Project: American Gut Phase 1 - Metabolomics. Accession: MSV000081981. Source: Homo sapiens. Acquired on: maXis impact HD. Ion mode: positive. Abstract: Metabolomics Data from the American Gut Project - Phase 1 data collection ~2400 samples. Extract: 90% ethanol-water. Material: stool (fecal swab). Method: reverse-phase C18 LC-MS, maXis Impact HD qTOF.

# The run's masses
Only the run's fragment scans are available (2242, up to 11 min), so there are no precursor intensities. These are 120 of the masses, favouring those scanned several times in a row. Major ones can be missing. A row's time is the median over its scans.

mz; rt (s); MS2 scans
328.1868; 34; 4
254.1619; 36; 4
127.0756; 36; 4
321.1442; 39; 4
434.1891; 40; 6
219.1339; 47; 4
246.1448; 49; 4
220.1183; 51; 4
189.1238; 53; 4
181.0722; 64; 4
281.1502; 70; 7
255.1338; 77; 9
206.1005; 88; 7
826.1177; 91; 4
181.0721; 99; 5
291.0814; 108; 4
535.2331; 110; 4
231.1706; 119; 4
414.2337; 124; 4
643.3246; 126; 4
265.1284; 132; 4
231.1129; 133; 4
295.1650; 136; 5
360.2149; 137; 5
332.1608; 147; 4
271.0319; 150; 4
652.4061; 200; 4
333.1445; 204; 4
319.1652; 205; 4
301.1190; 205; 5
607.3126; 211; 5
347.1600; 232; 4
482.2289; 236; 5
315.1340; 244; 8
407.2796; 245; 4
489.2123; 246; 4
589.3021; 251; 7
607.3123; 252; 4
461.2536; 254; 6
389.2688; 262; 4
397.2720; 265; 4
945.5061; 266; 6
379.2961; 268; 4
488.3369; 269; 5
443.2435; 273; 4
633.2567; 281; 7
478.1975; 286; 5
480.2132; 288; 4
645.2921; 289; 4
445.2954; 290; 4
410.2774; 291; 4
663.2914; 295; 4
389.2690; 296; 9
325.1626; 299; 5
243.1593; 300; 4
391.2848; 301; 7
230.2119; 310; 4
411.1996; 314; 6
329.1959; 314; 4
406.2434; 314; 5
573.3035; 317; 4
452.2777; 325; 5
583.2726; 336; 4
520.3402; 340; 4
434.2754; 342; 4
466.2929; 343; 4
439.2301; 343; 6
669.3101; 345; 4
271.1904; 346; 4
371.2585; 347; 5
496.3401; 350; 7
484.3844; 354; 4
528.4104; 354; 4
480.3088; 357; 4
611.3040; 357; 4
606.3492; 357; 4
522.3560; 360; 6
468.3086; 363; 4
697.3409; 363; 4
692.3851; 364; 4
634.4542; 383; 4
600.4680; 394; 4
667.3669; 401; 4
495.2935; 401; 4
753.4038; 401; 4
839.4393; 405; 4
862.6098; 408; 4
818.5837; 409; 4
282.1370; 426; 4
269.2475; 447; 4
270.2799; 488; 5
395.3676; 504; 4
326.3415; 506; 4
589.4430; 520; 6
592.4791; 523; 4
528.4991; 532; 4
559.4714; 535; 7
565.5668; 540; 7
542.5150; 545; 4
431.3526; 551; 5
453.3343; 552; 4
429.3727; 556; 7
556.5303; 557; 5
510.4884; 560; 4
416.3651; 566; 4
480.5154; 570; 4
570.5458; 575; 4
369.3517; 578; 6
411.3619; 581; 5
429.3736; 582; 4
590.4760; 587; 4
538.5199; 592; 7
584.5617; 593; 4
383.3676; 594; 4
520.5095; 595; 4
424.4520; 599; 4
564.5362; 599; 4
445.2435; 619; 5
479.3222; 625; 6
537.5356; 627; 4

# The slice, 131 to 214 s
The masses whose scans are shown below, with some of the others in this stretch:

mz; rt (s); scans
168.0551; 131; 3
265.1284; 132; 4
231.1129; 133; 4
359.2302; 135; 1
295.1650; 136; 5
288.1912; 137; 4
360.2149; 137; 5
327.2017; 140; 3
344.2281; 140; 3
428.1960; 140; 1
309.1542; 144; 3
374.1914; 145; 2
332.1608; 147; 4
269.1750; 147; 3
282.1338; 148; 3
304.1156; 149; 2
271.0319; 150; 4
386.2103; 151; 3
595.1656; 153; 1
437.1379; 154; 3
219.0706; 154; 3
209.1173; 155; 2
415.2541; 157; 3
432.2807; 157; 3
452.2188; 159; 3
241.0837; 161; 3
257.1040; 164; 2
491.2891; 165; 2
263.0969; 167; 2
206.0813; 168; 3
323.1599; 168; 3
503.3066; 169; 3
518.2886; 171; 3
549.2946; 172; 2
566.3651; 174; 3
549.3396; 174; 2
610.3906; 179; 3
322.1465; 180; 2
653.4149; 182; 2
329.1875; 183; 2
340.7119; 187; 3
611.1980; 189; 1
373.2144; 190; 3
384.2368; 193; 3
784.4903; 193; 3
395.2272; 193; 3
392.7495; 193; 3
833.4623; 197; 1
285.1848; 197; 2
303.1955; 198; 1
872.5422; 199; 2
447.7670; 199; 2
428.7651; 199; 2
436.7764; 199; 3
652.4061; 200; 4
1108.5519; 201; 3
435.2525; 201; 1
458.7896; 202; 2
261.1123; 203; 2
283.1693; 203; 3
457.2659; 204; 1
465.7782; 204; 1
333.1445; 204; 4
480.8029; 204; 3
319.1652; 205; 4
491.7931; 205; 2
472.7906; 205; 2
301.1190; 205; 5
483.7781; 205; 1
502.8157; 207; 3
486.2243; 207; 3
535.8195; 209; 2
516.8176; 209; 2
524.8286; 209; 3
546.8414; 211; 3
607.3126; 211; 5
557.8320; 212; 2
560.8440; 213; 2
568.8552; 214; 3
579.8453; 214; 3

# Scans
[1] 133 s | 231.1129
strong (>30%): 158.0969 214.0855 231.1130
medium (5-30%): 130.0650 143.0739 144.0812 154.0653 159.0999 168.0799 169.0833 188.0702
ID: [M+H]+, C13H14N2O2, CC1NC(C(=O)O)Cc2c1[nH]c1ccccc21, Tetrahydroharman-3-carboxylic acid [level 2] No standard was run, so an isomer is possible.
Peak formulas, by exact mass:
- m/z 231.1130 precursor
- m/z 188.0702 C11H10NO2+ loss of C2H5N
- m/z 158.0969 C11H12N+ loss of C2H3NO2
- m/z 154.0653 C11H8N+ loss of C2H7NO2
- m/z 144.0812 C10H10N+ loss of C3H5NO2
- m/z 143.0739 C10H9N+•
- m/z 130.0650 C9H8N+ indolylmethyl (quinolinium)

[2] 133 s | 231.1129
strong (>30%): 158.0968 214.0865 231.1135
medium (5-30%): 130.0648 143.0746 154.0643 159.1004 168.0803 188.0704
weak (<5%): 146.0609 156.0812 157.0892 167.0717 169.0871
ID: Neutral formula C13H14N2O2 ([M+H]+); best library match Tetrahydroharman-3-carboxylic acid, SMILES CC1NC(C(=O)O)Cc2c1[nH]c1ccccc21.
Peak formulas, by exact mass:
- m/z 231.1135 precursor
- m/z 214.0865 C13H12NO2+ loss of NH3
- m/z 188.0704 C11H10NO2+ loss of C2H5N
- m/z 168.0803 C12H10N+ loss of CH5NO2
- m/z 158.0968 C11H12N+ loss of C2H3NO2
- m/z 146.0609 C9H8NO+ loss of C4H7NO
- m/z 130.0648 C9H8N+ indolylmethyl (quinolinium)

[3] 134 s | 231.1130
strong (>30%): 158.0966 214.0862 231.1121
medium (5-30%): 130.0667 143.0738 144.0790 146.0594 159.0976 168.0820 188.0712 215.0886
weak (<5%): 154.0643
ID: Tetrahydroharman-3-carboxylic acid, C13H14N2O2, [M+H]+, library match (level 2). SMILES CC1NC(C(=O)O)Cc2c1[nH]c1ccccc21. (Harmala alkaloids).
Peak formulas, by exact mass:
- m/z 231.1121 precursor
- m/z 214.0862 C13H12NO2+ loss of NH3
- m/z 188.0712 C11H10NO2+ loss of C2H5N
- m/z 168.0820 C12H10N+ loss of CH5NO2
- m/z 158.0966 C11H12N+ loss of C2H3NO2
- m/z 146.0594 C9H8NO+ loss of C4H7NO

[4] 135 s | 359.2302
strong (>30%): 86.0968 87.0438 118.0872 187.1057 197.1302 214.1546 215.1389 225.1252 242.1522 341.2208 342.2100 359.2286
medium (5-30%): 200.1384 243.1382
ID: Mass differences fit H2O to 341.2208. Small ions: 87.0438 C4H7O2+, 86.0968 C5H12N+. Commonly read as 86.0968 (leucine or isoleucine immonium), though other structures fit.

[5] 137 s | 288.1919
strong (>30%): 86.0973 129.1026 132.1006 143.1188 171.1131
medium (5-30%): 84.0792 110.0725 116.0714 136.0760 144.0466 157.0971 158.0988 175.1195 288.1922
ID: Ion C13H26N3O4+, likely [M+H]+ of C13H25N3O4; structure open.
Peak formulas, by exact mass:
- m/z 288.1922 precursor
- m/z 171.1131 C8H15N2O2+ loss of C5H11NO2
- m/z 157.0971 C7H13N2O2+ loss of C6H13NO2
- m/z 143.1188 C7H15N2O+ loss of C6H11NO3
- m/z 136.0760 C8H10NO+
- m/z 129.1026 C6H13N2O+ loss of C7H13NO3
- m/z 116.0714 C5H10NO2+ loss of C8H16N2O2
- m/z 86.0973 C5H12N+
Possible structures for C13H25N3O4 [M+H]+ (probability):
- Gly-Val-Leu, CC(C)CC(NC(=O)C(NC(=O)CN)C(C)C)C(=O)O 0.16
- Gly-Leu-Val, CC(C)CC(NC(=O)CN)C(=O)NC(C(=O)O)C(C)C 0.11
- Gly-Val-Ile, CCC(C)C(NC(=O)C(NC(=O)CN)C(C)C)C(=O)O 0.09
- Gly-Ile-Val, CCC(C)C(NC(=O)CN)C(=O)NC(C(=O)O)C(C)C 0.07
- other 0.57

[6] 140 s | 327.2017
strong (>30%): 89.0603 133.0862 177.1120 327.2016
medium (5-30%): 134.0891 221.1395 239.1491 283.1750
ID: Composition C14H31O8+; not identified further.
Peak formulas, by exact mass:
- m/z 327.2016 precursor
- m/z 283.1750 C12H27O7+ loss of C2H4O
- m/z 239.1491 C10H23O6+ loss of C4H8O2
- m/z 221.1395 C10H21O5+ loss of C4H10O3
- m/z 177.1120 C8H17O4+ loss of C6H14O4
- m/z 133.0862 C6H13O3+ loss of C8H18O5
- m/z 89.0603 C4H9O2+

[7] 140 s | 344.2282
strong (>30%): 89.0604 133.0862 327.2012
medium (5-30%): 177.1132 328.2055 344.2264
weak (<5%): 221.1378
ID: [M+NH4]+ of C14H30O8: heptaethylene glycol, OCCOCCOCCOCCOCCOCCOCCO. Likely class: Organooxygen compounds.
Peak formulas, by exact mass:
- m/z 344.2264 precursor
- m/z 327.2012 C14H31O8+ loss of NH3
- m/z 177.1132 C8H17O4+ (piece *CCOCCOCCOCCO)
- m/z 133.0862 C6H13O3+ (piece *CCOCCOCCO)
- m/z 89.0604 C4H9O2+ (piece *CCOCCO)
Possible structures for C14H30O8 [M+NH4]+ (probability):
- heptaethylene glycol, OCCOCCOCCOCCOCCOCCOCCO 0.97
- other 0.03

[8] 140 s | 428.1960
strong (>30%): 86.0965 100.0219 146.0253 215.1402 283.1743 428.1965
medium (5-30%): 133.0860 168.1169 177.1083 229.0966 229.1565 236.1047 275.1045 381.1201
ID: Small ions: 133.0860 C6H13O3+, 86.0965 C5H12N+. Commonly read as 133.0860 (polyethylene glycol unit), 86.0965 (leucine or isoleucine immonium), though other structures fit.

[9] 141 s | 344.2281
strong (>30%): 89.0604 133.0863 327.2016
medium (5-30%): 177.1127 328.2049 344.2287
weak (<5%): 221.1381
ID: [M+NH4]+ of C14H30O8: heptaethylene glycol, OCCOCCOCCOCCOCCOCCOCCO.
Peak formulas, by exact mass:
- m/z 344.2287 precursor
- m/z 327.2016 C14H31O8+ loss of NH3
- m/z 177.1127 C8H17O4+ (piece *CCOCCOCCOCCO)
- m/z 133.0863 C6H13O3+ (piece *CCOCCOCCO)
- m/z 89.0604 C4H9O2+ (piece *CCOCCO)
Possible structures for C14H30O8 [M+NH4]+ (probability):
- heptaethylene glycol, OCCOCCOCCOCCOCCOCCOCCO 0.97
- other 0.03

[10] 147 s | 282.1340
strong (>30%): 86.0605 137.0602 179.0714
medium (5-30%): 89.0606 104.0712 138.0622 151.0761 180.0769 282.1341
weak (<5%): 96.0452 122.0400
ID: Ion C14H20NO5+, likely [M+H]+ of C14H19NO5; structure open.
Peak formulas, by exact mass:
- m/z 282.1341 precursor
- m/z 179.0714 C10H11O3+ loss of C4H9NO2
- m/z 151.0761 C9H11O2+ loss of C5H9NO3
- m/z 137.0602 C8H9O2+ loss of C6H11NO3
- m/z 104.0712 C4H10NO2+ loss of C10H10O3
- m/z 96.0452 C5H6NO+ loss of C9H14O4
- m/z 89.0606 C4H9O2+ loss of C10H11NO3
- m/z 86.0605 C4H8NO+ loss of C10H12O4
Possible structures for C14H19NO5 [M+H]+ (probability):
- COc1cc(CCC(=O)NCCCC(=O)O)ccc1O 0.48
- other 0.52

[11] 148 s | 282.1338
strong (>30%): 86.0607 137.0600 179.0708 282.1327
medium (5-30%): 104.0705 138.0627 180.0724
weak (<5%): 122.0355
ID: Ion C14H20NO5+, likely [M+H]+ of C14H19NO5; structure open.
Peak formulas, by exact mass:
- m/z 282.1327 precursor
- m/z 179.0708 C10H11O3+ loss of C4H9NO2
- m/z 137.0600 C8H9O2+ loss of C6H11NO3
- m/z 104.0705 C4H10NO2+ loss of C10H10O3
- m/z 86.0607 C4H8NO+ loss of C10H12O4
Possible structures for C14H19NO5 [M+H]+ (probability):
- COc1cc(CCC(=O)NCCCC(=O)O)ccc1O 0.48
- other 0.52

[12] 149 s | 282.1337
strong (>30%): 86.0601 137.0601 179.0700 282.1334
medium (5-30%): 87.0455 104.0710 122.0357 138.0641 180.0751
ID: Ion C14H20NO5+, likely [M+H]+ of C14H19NO5; structure open.
Peak formulas, by exact mass:
- m/z 282.1334 precursor
- m/z 179.0700 C10H11O3+ loss of C4H9NO2
- m/z 137.0601 C8H9O2+ loss of C6H11NO3
- m/z 104.0710 C4H10NO2+ loss of C10H10O3
- m/z 86.0601 C4H8NO+ loss of C10H12O4
Possible structures for C14H19NO5 [M+H]+ (probability):
- COc1cc(CCC(=O)NCCCC(=O)O)ccc1O 0.48
- other 0.52

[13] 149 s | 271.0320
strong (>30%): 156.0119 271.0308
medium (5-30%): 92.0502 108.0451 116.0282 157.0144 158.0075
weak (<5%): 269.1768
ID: [M+H]+ of C9H10N4O2S2: sulfamethizole, Cc1nnc(NS(=O)(=O)c2ccc(N)cc2)s1. Likely class: Benzene and substituted derivatives.
Peak formulas, by exact mass:
- m/z 271.0308 precursor
- m/z 156.0119 C6H6NO2S+ (piece *S(=O)(=O)c1ccc(N)cc1)
- m/z 116.0282 C3H6N3S+ loss of C6H5NO2S
- m/z 108.0451 C6H6NO+ loss of C3H5N3OS2
- m/z 92.0502 C6H6N+ (piece *c1ccc(N)cc1)
Possible structures for C9H10N4O2S2 [M+H]+ (probability):
- sulfamethizole, Cc1nnc(NS(=O)(=O)c2ccc(N)cc2)s1 0.91
- other 0.09

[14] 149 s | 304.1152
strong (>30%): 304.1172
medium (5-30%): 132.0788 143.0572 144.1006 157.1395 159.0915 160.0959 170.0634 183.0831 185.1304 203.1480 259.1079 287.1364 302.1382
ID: Elutes with scan 10, and together they fit one molecule, C14H19NO5, as [M+H]+ there and [M+Na]+ here. The ion is then C14H19NNaO5+.

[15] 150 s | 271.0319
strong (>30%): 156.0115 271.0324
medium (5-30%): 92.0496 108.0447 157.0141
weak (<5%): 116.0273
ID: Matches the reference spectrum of sulfamethizole. Formula C9H10N4O2S2, ion [M+H]+, structure Cc1nnc(NS(=O)(=O)c2ccc(N)cc2)s1.
Peak formulas, by exact mass:
- m/z 271.0324 precursor
- m/z 156.0115 C6H6NO2S+ (piece *S(=O)(=O)c1ccc(N)cc1)
- m/z 116.0273 C3H6N3S+ loss of C6H5NO2S
- m/z 108.0447 C6H6NO+ loss of C3H5N3OS2
- m/z 92.0496 C6H6N+ (piece *c1ccc(N)cc1)

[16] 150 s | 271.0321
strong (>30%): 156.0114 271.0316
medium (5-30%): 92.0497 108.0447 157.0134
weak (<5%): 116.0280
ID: sulfamethizole, C9H10N4O2S2, [M+H]+, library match (level 2). SMILES Cc1nnc(NS(=O)(=O)c2ccc(N)cc2)s1.
Peak formulas, by exact mass:
- m/z 271.0316 precursor
- m/z 156.0114 C6H6NO2S+ (piece *S(=O)(=O)c1ccc(N)cc1)
- m/z 116.0280 C3H6N3S+ loss of C6H5NO2S
- m/z 108.0447 C6H6NO+ loss of C3H5N3OS2
- m/z 92.0497 C6H6N+ (piece *c1ccc(N)cc1)

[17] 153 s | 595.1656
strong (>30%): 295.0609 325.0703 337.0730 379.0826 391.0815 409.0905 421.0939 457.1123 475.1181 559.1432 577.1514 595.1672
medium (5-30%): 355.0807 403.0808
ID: [M+H]+ of Vicenin 2 (C27H30O15); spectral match. O=c1cc(-c2ccc(O)cc2)oc2c(C3OC(CO)C(O)C(O)C3O)c(O)c(C3OC(CO)C(O)C(O)C3O)c(O)c12. Compound class: Phenylpropanoids and polyketides > Flavonoids.
Peak formulas, by exact mass:
- m/z 595.1672 precursor
- m/z 457.1123 C23H21O10+ loss of C4H10O5
- m/z 355.0807 C19H15O7+
- m/z 325.0703 C18H13O6+
- m/z 295.0609 C17H11O5+

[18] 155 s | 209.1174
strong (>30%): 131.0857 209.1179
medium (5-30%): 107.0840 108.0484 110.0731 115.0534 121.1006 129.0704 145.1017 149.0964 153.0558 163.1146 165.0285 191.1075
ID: Composition C12H17O3+; not identified further.
Peak formulas, by exact mass:
- m/z 209.1179 precursor
- m/z 191.1075 C12H15O2+ loss of H2O
- m/z 153.0558 C8H9O3+ loss of C4H8
- m/z 149.0964 C10H13O+ loss of C2H4O2
- m/z 145.1017 C11H13+ loss of CH2O2 + H2O
- m/z 131.0857 C10H11+ loss of C2H6O3
- m/z 129.0704 C10H9+
- m/z 121.1006 C9H13+ loss of C3H4O3
Possible structures for C12H16O3 [M+H]+ (probability):
- Oudenone, CCCC1CCC(=C2C(=O)CCC2=O)O1 0.22
- 2-[4-oxo-5-[(Z)-pent-2-enyl]cyclopent-2-en-1-yl]acetic acid, CCC=CCC1C(=O)C=CC1CC(=O)O 0.04
- other 0.74

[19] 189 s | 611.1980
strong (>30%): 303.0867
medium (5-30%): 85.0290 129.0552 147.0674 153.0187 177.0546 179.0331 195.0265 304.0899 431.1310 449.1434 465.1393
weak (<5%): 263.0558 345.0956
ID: C28H34O15, seen as [M+H]+. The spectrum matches Hesperidin, O(c1cc(O)c2c(c1)OC(c1ccc(OC)c(O)c1)CC2=O)C1OC(COC2OC(C)C(O)C(O)C2O)C(O)C(O)C1O (MSI level 2). Could also be 7-[(2-O-alpha-L-Rhamnopyranosyl-beta-D-glucopyranosyl)oxy]-4',5-dihydroxy-3'-methoxyflavanone (COc1cc(C2CC(=O)c3c(O)cc(OC4OC(CO)C(O)C(O)C4OC4OC(C)C(O)C(O)C4O)cc3O2)ccc1O).
Peak formulas, by exact mass:
- m/z 465.1393 C22H25O11+ loss of C6H10O4
- m/z 303.0867 C16H15O6+
- m/z 263.0558 C13H11O6+
- m/z 177.0546 C10H9O3+
- m/z 153.0187 C7H5O4+
- m/z 129.0552 C6H9O3+
- m/z 85.0290 C4H5O2+

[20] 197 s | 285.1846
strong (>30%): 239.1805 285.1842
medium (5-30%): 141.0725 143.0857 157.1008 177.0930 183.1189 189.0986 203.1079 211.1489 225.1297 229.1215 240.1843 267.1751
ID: Composition C19H25O2+; not identified further.
Peak formulas, by exact mass:
- m/z 285.1842 precursor
- m/z 267.1751 C19H23O+ loss of H2O
- m/z 239.1805 C18H23+ loss of CH2O2
- m/z 211.1489 C16H19+ loss of C3H6O2
- m/z 203.1079 C13H15O2+ loss of C6H10
- m/z 157.1008 C12H13+ loss of C7H12O2
- m/z 143.0857 C11H11+ loss of C8H14O2

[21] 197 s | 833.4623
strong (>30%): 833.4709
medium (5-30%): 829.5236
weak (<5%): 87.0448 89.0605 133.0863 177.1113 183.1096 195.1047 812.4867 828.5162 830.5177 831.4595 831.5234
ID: Small ions: 133.0863 C6H13O3+, 89.0605 C4H9O2+, 87.0448 C4H7O2+. Commonly read as 133.0863 (polyethylene glycol unit), 89.0605 (polyethylene glycol unit), though other structures fit.

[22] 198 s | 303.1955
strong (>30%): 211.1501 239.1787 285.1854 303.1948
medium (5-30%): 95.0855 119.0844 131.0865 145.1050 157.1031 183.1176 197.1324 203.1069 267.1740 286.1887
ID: Composition C19H27O3+; not identified further.
Peak formulas, by exact mass:
- m/z 303.1948 precursor
- m/z 285.1854 C19H25O2+ loss of H2O
- m/z 267.1740 C19H23O+ loss of 2 H2O
- m/z 203.1069 C13H15O2+ loss of C6H12O
- m/z 197.1324 C15H17+ loss of C4H10O3
- m/z 183.1176 C14H15+ loss of C5H12O3
- m/z 131.0865 C10H11+ loss of C9H16O3
- m/z 95.0855 C7H11+

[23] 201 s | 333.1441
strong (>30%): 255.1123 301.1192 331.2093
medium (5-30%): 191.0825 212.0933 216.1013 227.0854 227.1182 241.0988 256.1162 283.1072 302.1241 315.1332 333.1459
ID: Ion C17H21N2O5+, likely [M+H]+ of C17H20N2O5; structure open.

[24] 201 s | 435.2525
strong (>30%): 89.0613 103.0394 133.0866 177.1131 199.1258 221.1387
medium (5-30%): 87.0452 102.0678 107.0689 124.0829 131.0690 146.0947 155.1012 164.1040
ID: Small ions: 133.0866 C6H13O3+, 103.0394 C4H7O3+. Commonly read as 133.0866 (polyethylene glycol unit), though other structures fit.

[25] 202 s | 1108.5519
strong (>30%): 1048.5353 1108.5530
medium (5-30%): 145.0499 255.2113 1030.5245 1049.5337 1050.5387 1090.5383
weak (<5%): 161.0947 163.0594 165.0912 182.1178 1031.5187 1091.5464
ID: Mass differences fit C2H4O2 to 1048.5353. Small ions: 145.0499 C6H9O4+.

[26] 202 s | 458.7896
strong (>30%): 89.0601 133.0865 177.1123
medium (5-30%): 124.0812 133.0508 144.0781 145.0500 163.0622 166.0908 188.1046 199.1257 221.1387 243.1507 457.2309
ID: Small ions: 145.0500 C6H9O4+, 133.0865 C6H13O3+, 89.0601 C4H9O2+. Commonly read as 133.0865 (polyethylene glycol unit), 89.0601 (polyethylene glycol unit), though other structures fit.

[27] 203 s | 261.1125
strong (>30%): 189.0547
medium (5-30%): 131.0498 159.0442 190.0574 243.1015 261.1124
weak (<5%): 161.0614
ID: Composition C15H17O4+; not identified further. Likely class: Coumarins and derivatives.
Peak formulas, by exact mass:
- m/z 261.1124 precursor
- m/z 243.1015 C15H15O3+ loss of H2O
- m/z 189.0547 C11H9O3+ loss of C4H8O
- m/z 159.0442 C10H7O2+ loss of C5H10O2
- m/z 131.0498 C9H7O+ loss of C6H10O3

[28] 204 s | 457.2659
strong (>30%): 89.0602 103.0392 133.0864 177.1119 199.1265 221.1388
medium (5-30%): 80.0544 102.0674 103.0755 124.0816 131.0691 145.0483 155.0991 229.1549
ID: Best ion formula, uncertain: C20H41O11+. A better scan would help confirm this.
Peak formulas, by exact mass:
- m/z 221.1388 C10H21O5+
- m/z 177.1119 C8H17O4+
- m/z 133.0864 C6H13O3+
- m/z 103.0755 C5H11O2+
- m/z 103.0392 C4H7O3+
- m/z 89.0602 C4H9O2+

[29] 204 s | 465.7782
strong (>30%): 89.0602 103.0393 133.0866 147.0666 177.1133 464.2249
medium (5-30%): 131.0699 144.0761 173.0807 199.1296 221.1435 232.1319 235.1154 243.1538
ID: Small ions: 147.0666 C7H7N4+, 133.0866 C6H13O3+, 103.0393 C4H7O3+, 89.0602 C4H9O2+. Commonly read as 133.0866 (polyethylene glycol unit), 89.0602 (polyethylene glycol unit), though other structures fit.

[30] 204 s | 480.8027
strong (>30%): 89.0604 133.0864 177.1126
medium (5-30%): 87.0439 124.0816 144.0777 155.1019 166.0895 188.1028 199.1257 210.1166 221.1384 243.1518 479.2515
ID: Small ions: 133.0864 C6H13O3+, 89.0604 C4H9O2+, 87.0439 C4H7O2+. Commonly read as 133.0864 (polyethylene glycol unit), 89.0604 (polyethylene glycol unit), though other structures fit.

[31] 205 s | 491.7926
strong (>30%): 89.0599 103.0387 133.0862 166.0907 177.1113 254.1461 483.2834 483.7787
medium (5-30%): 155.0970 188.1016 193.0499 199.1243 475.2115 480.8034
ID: Small ions: 133.0862 C6H13O3+, 103.0387 C4H7O3+, 89.0599 C4H9O2+. Commonly read as 133.0862 (polyethylene glycol unit), 89.0599 (polyethylene glycol unit), though other structures fit.

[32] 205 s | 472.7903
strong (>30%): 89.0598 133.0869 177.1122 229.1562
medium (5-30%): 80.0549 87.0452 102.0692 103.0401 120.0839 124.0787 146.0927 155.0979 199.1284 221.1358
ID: Small ions: 146.0927 C5H12N3O2+, 89.0598 C4H9O2+. Commonly read as 89.0598 (polyethylene glycol unit), though other structures fit.

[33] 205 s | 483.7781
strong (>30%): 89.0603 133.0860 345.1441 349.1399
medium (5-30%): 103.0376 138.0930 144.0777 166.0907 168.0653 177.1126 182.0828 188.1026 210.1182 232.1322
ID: Small ions: 133.0860 C6H13O3+, 89.0603 C4H9O2+. Commonly read as 133.0860 (polyethylene glycol unit), 89.0603 (polyethylene glycol unit), though other structures fit.

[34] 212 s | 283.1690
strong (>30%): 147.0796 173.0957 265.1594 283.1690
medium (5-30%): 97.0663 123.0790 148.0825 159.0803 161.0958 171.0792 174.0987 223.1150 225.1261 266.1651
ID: Ion C19H23O2+, likely [M+H]+ of C19H22O2; structure open.

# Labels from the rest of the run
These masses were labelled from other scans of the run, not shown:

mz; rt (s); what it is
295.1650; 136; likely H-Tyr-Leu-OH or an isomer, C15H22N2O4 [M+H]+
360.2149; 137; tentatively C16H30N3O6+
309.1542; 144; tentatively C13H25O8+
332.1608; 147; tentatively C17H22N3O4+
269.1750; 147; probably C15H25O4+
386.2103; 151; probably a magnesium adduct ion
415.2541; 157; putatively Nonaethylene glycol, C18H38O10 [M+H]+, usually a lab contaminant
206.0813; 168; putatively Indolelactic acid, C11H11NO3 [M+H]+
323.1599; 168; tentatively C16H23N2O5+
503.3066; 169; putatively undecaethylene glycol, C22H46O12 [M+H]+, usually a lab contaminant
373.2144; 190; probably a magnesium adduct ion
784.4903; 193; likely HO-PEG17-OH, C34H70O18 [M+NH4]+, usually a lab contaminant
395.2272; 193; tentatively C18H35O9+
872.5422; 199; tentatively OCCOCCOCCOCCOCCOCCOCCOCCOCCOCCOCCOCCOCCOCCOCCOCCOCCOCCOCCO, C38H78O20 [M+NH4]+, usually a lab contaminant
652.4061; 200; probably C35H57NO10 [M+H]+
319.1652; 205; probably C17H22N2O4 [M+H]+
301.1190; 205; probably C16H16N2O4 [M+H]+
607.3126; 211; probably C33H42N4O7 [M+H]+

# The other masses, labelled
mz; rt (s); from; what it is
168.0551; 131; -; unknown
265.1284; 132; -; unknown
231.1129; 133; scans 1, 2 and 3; putatively Tetrahydroharman-3-carboxylic acid, C13H14N2O2 [M+H]+
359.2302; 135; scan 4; unknown
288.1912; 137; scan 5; probably C13H25N3O4 [M+H]+
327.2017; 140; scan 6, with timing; probably [M+H]+ of the molecule that gives 344.2281 (heptaethylene glycol), usually a lab contaminant
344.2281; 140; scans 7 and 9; heptaethylene glycol, C14H30O8 [M+NH4]+, usually a lab contaminant
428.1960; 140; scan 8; unknown
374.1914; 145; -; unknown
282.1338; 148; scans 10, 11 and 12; probably C14H19NO5 [M+H]+
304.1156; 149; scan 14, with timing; probably [M+Na]+ of the molecule that gives 282.1338 (C14H19NO5)
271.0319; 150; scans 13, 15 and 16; sulfamethizole, C9H10N4O2S2 [M+H]+, often an added standard
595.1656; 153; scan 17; putatively Vicenin 2, C27H30O15 [M+H]+
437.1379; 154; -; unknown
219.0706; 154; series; probably a PEG-type polymer or detergent, one of a series with steps of C2H4O
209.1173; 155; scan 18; C12H17O3+
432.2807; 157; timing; probably [M+NH4]+ of the molecule that gives 415.2541 (putatively Nonaethylene glycol), usually a lab contaminant
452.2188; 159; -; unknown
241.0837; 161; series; probably a PEG-type polymer or detergent, one of a series with steps of C2H4O
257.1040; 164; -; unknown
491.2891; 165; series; probably a PEG-type polymer or detergent, one of a series with steps of C2H4O
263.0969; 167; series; probably a PEG-type polymer or detergent, one of a series with steps of C2H4O
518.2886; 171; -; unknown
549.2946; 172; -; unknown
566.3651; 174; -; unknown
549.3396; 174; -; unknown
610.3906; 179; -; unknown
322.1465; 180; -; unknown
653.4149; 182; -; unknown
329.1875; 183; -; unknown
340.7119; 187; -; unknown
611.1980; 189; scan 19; putatively Hesperidin or an isomer, C28H34O15 [M+H]+
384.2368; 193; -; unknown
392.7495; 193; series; probably a PEG-type polymer or detergent, one of a series with steps of C2H4O
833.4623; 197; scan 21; unknown
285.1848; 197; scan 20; C19H25O2+
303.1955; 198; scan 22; C19H27O3+
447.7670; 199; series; probably a PEG-type polymer or detergent, one of a series with steps of C2H4O
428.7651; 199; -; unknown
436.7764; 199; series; probably a PEG-type polymer or detergent, one of a series with steps of C2H4O
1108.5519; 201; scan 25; unknown
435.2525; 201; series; probably a PEG-type polymer or detergent, one of a series with steps of C2H4O
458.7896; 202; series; probably a PEG-type polymer or detergent, one of a series with steps of C2H4O
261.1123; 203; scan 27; C15H17O4+
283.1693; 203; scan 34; probably C19H22O2 [M+H]+
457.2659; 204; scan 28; tentatively C20H41O11+, in a PEG-type series, so probably a contaminant
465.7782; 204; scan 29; unknown
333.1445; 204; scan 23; probably C17H20N2O5 [M+H]+
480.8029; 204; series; probably a PEG-type polymer or detergent, one of a series with steps of C2H4O
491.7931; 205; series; probably a PEG-type polymer or detergent, one of a series with steps of C2H4O
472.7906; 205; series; probably a PEG-type polymer or detergent, one of a series with steps of C2H4O
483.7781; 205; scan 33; unknown
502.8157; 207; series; probably a PEG-type polymer or detergent, one of a series with steps of C2H4O
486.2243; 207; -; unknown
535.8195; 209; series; probably a PEG-type polymer or detergent, one of a series with steps of C2H4O
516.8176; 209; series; probably a PEG-type polymer or detergent, one of a series with steps of C2H4O
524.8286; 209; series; probably a PEG-type polymer or detergent, one of a series with steps of C2H4O
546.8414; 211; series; probably a PEG-type polymer or detergent, one of a series with steps of C2H4O
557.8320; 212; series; probably a PEG-type polymer or detergent, one of a series with steps of C2H4O
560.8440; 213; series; probably a PEG-type polymer or detergent, one of a series with steps of C2H4O
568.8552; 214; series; probably a PEG-type polymer or detergent, one of a series with steps of C2H4O
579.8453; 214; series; probably a PEG-type polymer or detergent, one of a series with steps of C2H4O

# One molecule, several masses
- At 140 s, 2 masses probably come from one molecule, heptaethylene glycol (C14H30O8), usually a lab contaminant: 344.2281 [M+NH4]+ and 327.2017 [M+H]+.
- At 148 s, 2 masses probably come from one molecule, C14H19NO5: 282.1338 [M+H]+ and 304.1156 [M+Na]+.
- At 157 s, 2 masses probably come from one molecule, putatively Nonaethylene glycol (C18H38O10), usually a lab contaminant: 415.2541 [M+H]+ and 432.2807 [M+NH4]+.